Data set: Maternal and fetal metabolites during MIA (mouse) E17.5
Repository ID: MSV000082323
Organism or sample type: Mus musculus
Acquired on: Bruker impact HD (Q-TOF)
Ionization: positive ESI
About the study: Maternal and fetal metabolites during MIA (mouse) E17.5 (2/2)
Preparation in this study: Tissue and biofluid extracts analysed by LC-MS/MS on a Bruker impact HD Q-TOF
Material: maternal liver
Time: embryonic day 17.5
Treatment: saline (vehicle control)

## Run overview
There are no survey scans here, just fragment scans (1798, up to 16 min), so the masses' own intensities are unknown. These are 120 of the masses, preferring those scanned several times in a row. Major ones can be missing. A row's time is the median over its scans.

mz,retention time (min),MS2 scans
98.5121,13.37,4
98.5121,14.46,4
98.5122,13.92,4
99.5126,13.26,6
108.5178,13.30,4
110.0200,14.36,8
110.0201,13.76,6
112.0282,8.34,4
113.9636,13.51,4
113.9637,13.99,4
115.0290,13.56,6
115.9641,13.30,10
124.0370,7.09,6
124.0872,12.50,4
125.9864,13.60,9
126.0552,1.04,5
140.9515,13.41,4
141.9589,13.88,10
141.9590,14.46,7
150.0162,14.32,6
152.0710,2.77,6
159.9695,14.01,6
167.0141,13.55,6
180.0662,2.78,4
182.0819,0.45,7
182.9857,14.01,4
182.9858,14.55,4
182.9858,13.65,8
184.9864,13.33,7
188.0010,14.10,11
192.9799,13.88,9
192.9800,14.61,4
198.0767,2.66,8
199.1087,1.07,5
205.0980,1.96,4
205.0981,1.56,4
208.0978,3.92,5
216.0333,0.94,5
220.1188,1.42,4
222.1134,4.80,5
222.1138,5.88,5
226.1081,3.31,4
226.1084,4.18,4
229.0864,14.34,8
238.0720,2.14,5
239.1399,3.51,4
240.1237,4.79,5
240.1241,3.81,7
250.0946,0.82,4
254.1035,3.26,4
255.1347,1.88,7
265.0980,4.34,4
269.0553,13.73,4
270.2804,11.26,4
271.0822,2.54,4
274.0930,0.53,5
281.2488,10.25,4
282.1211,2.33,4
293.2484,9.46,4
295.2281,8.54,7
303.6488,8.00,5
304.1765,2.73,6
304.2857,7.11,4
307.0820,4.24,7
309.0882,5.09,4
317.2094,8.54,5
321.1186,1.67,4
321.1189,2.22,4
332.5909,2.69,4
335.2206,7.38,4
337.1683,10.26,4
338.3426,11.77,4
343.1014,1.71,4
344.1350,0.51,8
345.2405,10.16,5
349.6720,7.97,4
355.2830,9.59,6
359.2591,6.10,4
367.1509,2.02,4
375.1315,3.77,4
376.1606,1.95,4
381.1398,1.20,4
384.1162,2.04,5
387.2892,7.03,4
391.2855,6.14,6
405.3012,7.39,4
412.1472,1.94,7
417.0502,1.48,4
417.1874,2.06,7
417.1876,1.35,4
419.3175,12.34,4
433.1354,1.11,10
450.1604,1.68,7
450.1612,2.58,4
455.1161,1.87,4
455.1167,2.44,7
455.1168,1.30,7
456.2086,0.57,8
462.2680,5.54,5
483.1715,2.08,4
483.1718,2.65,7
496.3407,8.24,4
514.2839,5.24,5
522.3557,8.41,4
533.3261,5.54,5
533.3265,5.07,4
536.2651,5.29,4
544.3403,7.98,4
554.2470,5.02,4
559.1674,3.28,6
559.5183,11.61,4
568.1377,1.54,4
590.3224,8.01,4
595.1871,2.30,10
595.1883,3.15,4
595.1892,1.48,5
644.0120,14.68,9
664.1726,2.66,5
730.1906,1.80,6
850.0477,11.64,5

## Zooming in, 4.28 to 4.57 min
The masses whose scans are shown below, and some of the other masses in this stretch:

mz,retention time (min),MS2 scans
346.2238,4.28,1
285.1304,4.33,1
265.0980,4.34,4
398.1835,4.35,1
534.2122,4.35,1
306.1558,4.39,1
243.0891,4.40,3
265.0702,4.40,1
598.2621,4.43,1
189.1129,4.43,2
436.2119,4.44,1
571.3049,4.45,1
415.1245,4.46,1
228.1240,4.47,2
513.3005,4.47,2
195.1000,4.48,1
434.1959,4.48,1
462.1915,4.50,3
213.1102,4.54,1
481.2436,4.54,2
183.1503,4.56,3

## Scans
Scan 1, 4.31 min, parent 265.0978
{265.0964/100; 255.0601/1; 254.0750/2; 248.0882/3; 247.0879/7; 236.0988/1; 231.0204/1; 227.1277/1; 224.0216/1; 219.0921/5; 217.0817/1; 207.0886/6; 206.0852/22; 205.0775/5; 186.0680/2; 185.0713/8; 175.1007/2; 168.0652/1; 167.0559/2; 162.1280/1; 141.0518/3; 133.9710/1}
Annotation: Likely formula C16H12N2O2 ([M+H]+, ion C16H13N2O2+). A better scan would help confirm this.
Ranked candidates for C16H12N2O2 [M+H]+:
- Perlolyrine, OCc1ccc(-c2nccc3c2[nH]c2ccccc23)o1: 0.34
- OCc1ccc(-c2nccc3[nH]c4ccccc4c23)o1: 0.05
- [2-(9H-pyrido[3,4-b]indol-1-yl)furan-3-yl]methanol, OCc1ccoc1-c1nccc2c1[nH]c1ccccc12: 0.04
- something else: 0.57
Peaks:
- 185.0713 C11H9N2O+ (loss of C5H4O)
- 205.0775 C14H9N2+ (loss of C2H4O2)
- 206.0852 C14H10N2+•
- 219.0921 C15H11N2+ (loss of CH2O2)
- 247.0879 C16H11N2O+ (loss of H2O)
- 265.0964 precursor

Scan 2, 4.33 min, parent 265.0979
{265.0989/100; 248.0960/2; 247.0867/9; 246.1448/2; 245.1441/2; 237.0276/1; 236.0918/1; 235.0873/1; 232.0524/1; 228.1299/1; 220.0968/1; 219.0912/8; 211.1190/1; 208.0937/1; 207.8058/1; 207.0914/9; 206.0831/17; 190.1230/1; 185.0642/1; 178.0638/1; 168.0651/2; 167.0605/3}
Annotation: Likely Perlolyrine, OCc1ccc(-c2nccc3c2[nH]c2ccccc23)o1 (C16H12N2O2, [M+H]+).
Ranked candidates for C16H12N2O2 [M+H]+:
- Perlolyrine, OCc1ccc(-c2nccc3c2[nH]c2ccccc23)o1: 0.70
- something else: 0.30
Peaks:
- 167.0605 C11H7N2+ (*c1nccc2c1[nH]c1ccccc12)
- 206.0831 C14H10N2+•
- 207.0914 C14H11N2+ (loss of C2H2O2)
- 219.0912 C15H11N2+ (loss of CH2O2)
- 235.0873 C15H11N2O+ (loss of CH2O)
- 247.0867 C16H11N2O+ (loss of H2O)
- 248.0960 C16H12N2O+•
- 265.0989 precursor

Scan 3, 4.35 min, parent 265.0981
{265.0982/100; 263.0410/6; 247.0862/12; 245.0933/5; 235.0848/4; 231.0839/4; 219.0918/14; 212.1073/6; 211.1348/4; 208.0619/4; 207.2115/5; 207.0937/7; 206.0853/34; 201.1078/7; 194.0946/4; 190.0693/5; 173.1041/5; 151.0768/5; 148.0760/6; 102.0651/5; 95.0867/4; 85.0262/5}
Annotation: Likely formula C16H12N2O2 ([M+H]+, ion C16H13N2O2+).

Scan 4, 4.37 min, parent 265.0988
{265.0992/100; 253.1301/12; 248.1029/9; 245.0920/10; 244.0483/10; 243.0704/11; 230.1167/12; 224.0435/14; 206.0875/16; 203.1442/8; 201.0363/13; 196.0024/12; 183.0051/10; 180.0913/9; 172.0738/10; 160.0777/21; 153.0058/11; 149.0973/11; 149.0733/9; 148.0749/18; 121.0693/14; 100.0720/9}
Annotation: The ion is C16H13N2O2+. A better scan would help confirm this.

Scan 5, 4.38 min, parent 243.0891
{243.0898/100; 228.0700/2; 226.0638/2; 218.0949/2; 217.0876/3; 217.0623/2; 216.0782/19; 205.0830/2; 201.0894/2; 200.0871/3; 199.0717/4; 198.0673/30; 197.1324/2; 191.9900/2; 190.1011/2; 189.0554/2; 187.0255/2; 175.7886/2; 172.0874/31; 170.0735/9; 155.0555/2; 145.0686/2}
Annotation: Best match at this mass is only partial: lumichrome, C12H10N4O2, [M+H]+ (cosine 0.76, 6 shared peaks). Formula candidates: C12H11N4O2+ 0.76. If right, neutral C12H10N4O2, [M+H]+. Assuming C12H11N4O2+: fragment formulas: 216.0782 C11H10N3O2+, 198.0673 C11H8N3O+, 172.0874 C10H10N3+. Neutral losses: HCN to 216.0782, CH3NO to 198.0673.

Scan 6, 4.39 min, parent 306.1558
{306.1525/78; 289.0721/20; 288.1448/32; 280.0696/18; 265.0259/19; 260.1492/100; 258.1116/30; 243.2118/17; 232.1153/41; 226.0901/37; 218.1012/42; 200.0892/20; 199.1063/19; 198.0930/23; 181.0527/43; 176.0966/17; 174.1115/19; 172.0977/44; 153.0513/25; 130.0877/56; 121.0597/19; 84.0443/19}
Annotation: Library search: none. No confident formula. Neutral losses: H2O to 288.1448, CH2O2 to 260.1492. Small ions: 172.0977 C8H14NO3+, 84.0443 C4H6NO+. Commonly read as 84.0443 (glutamate or glutamine fragment), though other structures fit.

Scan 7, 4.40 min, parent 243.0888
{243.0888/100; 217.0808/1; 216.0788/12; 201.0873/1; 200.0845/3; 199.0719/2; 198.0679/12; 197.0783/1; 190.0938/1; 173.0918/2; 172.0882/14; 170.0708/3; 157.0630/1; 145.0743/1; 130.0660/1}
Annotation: lumichrome, C12H10N4O2, [M+H]+, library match (level 2). SMILES Oc1nc(O)c2nc3cc(C)c(C)cc3nc2n1. Belongs to Pteridines and derivatives.
Peaks:
- 130.0660 C9H8N+ (loss of C3H3N3O2)
- 170.0708 C10H8N3+ (loss of C2H3NO2)
- 172.0882 C10H10N3+ (loss of C2HNO2)
- 243.0888 precursor

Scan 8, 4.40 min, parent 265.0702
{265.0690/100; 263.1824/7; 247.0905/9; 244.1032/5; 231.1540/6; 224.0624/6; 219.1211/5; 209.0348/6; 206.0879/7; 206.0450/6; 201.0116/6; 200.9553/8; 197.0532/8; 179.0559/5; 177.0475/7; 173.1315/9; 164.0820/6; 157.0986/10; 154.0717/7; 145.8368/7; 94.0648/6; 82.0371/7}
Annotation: Elutes with scan 7, and the two masses fit one molecule, C12H10N4O2, as [M+H]+ there and [M+Na]+ here. So this ion is probably C12H10N4NaO2+.

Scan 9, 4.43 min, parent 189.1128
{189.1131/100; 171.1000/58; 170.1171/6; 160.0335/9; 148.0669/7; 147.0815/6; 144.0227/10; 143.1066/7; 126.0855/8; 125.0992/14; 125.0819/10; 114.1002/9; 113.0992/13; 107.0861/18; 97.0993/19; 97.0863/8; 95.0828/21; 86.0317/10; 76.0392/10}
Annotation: Likely formula C9H16O4 ([M+H]+, ion C9H17O4+).

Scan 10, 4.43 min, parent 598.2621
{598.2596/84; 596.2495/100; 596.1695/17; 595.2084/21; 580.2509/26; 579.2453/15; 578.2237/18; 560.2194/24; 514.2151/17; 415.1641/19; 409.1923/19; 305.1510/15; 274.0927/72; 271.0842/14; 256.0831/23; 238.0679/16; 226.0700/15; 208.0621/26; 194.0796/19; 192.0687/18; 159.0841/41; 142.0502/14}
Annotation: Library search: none. No confident formula. Neutral losses: H2O to 580.2509. Small ions: 142.0502 C6H8NO3+.

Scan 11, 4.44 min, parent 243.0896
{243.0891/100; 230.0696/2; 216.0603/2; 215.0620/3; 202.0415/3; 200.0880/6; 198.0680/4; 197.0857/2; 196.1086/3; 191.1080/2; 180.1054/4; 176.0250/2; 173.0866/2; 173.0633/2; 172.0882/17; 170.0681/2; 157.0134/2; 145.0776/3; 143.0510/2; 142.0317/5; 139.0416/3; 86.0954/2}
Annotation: The ion is C12H11N4O2+. A better scan would help confirm this.

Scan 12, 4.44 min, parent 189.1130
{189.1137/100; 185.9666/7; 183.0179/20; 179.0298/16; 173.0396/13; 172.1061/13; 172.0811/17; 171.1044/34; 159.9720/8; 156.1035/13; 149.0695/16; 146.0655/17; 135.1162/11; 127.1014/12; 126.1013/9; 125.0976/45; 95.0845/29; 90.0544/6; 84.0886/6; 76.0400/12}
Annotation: The ion is C9H17O4+. A better scan would help confirm this.

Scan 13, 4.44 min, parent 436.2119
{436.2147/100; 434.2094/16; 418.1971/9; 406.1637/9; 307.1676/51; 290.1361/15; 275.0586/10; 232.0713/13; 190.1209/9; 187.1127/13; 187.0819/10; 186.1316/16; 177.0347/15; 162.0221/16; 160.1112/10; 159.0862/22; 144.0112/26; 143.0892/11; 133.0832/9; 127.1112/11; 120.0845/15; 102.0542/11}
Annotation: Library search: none. No confident formula. Neutral losses: C5H7NO3 to 307.1676.

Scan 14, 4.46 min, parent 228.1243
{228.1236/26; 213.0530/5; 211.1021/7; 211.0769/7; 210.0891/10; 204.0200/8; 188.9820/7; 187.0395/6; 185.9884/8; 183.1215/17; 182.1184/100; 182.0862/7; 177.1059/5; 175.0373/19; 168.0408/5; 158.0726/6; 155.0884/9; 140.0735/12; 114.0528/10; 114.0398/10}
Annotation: Ion formula probably C11H18NO4+.
Peaks:
- 182.1184 C10H16NO2+ (loss of CH2O2)
- 228.1236 precursor

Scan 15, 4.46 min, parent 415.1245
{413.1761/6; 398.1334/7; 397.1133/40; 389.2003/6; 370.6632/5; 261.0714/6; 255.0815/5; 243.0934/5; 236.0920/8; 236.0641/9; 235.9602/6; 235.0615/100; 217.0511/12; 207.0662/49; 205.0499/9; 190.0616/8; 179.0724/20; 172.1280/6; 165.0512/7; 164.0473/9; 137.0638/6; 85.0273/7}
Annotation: Likely formula C18H22O11 ([M+H]+, ion C18H23O11+).
Peaks:
- 205.0499 C11H9O4+
- 207.0662 C11H11O4+
- 217.0511 C12H9O4+ (loss of C6H14O7)
- 235.0615 C12H11O5+ (loss of C6H12O6)
- 397.1133 C18H21O10+ (loss of H2O)

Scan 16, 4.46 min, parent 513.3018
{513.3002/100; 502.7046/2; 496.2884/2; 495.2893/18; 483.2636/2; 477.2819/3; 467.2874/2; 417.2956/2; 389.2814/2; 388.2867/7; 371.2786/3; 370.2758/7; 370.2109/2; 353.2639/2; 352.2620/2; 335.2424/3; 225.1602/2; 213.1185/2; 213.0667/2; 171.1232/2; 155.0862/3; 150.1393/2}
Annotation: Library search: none. Formula candidates: C26H45N2O6S+ 0.10. Neutral losses: H2O to 495.2893, 2 H2O to 477.2819. Small ions: 155.0862 C12H11+.

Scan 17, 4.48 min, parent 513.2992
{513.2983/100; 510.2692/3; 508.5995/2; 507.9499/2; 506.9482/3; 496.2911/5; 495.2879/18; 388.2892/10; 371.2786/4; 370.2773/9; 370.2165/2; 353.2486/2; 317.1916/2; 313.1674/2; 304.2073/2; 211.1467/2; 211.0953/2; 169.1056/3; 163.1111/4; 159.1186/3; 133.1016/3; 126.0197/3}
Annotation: Ion formula probably C27H46O7P+. Another ion of the same compound would help confirm this.

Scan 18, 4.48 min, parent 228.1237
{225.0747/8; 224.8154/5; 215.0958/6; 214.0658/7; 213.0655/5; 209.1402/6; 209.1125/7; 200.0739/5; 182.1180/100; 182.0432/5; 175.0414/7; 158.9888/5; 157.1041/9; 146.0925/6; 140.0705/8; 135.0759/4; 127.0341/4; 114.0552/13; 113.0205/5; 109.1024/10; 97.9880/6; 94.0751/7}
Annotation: The ion is C11H18NO4+. Class: Carboxylic acids and derivatives.
Peaks:
- 97.9880 C3NO3+ (loss of C8H18O)
- 114.0552 C5H8NO2+ (loss of C6H10O2)
- 140.0705 C7H10NO2+ (loss of C4H8O2)
- 182.1180 C10H16NO2+ (loss of CH2O2)

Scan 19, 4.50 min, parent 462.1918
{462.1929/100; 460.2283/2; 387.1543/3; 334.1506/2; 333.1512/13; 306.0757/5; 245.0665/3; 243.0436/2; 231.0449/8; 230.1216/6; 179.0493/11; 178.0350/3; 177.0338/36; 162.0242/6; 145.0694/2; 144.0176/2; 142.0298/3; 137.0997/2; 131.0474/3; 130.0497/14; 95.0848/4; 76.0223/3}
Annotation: Likely formula C19H31N3O8S ([M+H]+, ion C19H32N3O8S+). Class: Carboxylic acids and derivatives.
Peaks:
- 76.0223 C2H6NS+
- 95.0848 C7H11+
- 130.0497 C5H8NO3+
- 145.0694 C7H13OS+
- 162.0242 C8H6N2S+•
- 230.1216 C11H20NO2S+
- 245.0665 C10H13O7+
- 306.0757 C10H16N3O6S+ (loss of C9H16O2)
- 333.1512 C17H23N3O2S+•
- 334.1506 C14H24NO8+ (loss of C5H8N2S)
- 462.1929 precursor

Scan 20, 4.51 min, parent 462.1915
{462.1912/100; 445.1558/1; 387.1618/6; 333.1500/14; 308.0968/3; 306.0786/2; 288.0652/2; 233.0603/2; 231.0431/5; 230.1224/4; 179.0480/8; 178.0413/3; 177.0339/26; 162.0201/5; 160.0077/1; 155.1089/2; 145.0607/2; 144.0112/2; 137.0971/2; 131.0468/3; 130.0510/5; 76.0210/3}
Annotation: Likely formula C19H31N3O8S ([M+H]+, ion C19H32N3O8S+). Class: Carboxylic acids and derivatives.
Peaks:
- 76.0210 C2H6NS+
- 130.0510 C5H8NO3+
- 137.0971 C9H13O+
- 144.0112 C5H6NO2S+
- 145.0607 C5H9N2O3+
- 230.1224 C11H20NO2S+
- 288.0652 C10H14N3O5S+ (loss of C9H18O3)
- 333.1500 C14H25N2O5S+ (loss of C5H7NO3)
- 462.1912 precursor

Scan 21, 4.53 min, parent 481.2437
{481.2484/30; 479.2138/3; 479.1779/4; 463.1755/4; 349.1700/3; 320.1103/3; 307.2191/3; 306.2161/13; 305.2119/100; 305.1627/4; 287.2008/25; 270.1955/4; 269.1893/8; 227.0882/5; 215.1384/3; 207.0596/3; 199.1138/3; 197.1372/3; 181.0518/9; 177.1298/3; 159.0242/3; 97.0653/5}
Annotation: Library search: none. No confident formula. Neutral losses: C6H8O6 to 305.2119. Small ions: 97.0653 C6H9O+.

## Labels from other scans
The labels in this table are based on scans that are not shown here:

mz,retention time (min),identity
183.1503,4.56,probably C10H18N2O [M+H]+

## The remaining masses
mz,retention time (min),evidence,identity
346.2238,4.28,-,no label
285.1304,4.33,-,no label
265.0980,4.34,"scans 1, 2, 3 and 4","likely Perlolyrine, C16H12N2O2 [M+H]+"
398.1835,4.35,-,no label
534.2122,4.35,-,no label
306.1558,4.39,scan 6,no label
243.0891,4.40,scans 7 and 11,"putatively lumichrome, C12H10N4O2 [M+H]+"
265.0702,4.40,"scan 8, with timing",probably [M+Na]+ of the molecule that gives 243.0891 (putatively lumichrome)
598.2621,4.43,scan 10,no label
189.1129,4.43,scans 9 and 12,probably C9H16O4 [M+H]+
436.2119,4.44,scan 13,no label
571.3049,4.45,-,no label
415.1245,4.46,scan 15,probably C18H22O11 [M+H]+
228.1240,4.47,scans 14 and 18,tentatively C11H18NO4+
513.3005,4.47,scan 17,tentatively C27H46O7P+
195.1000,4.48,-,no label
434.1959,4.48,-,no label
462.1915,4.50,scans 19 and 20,probably C19H31N3O8S [M+H]+
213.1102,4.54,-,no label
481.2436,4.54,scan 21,no label

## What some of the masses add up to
- At 4.40 min, 2 masses probably come from one molecule, putatively lumichrome (C12H10N4O2): 243.0891 [M+H]+ and 265.0702 [M+Na]+.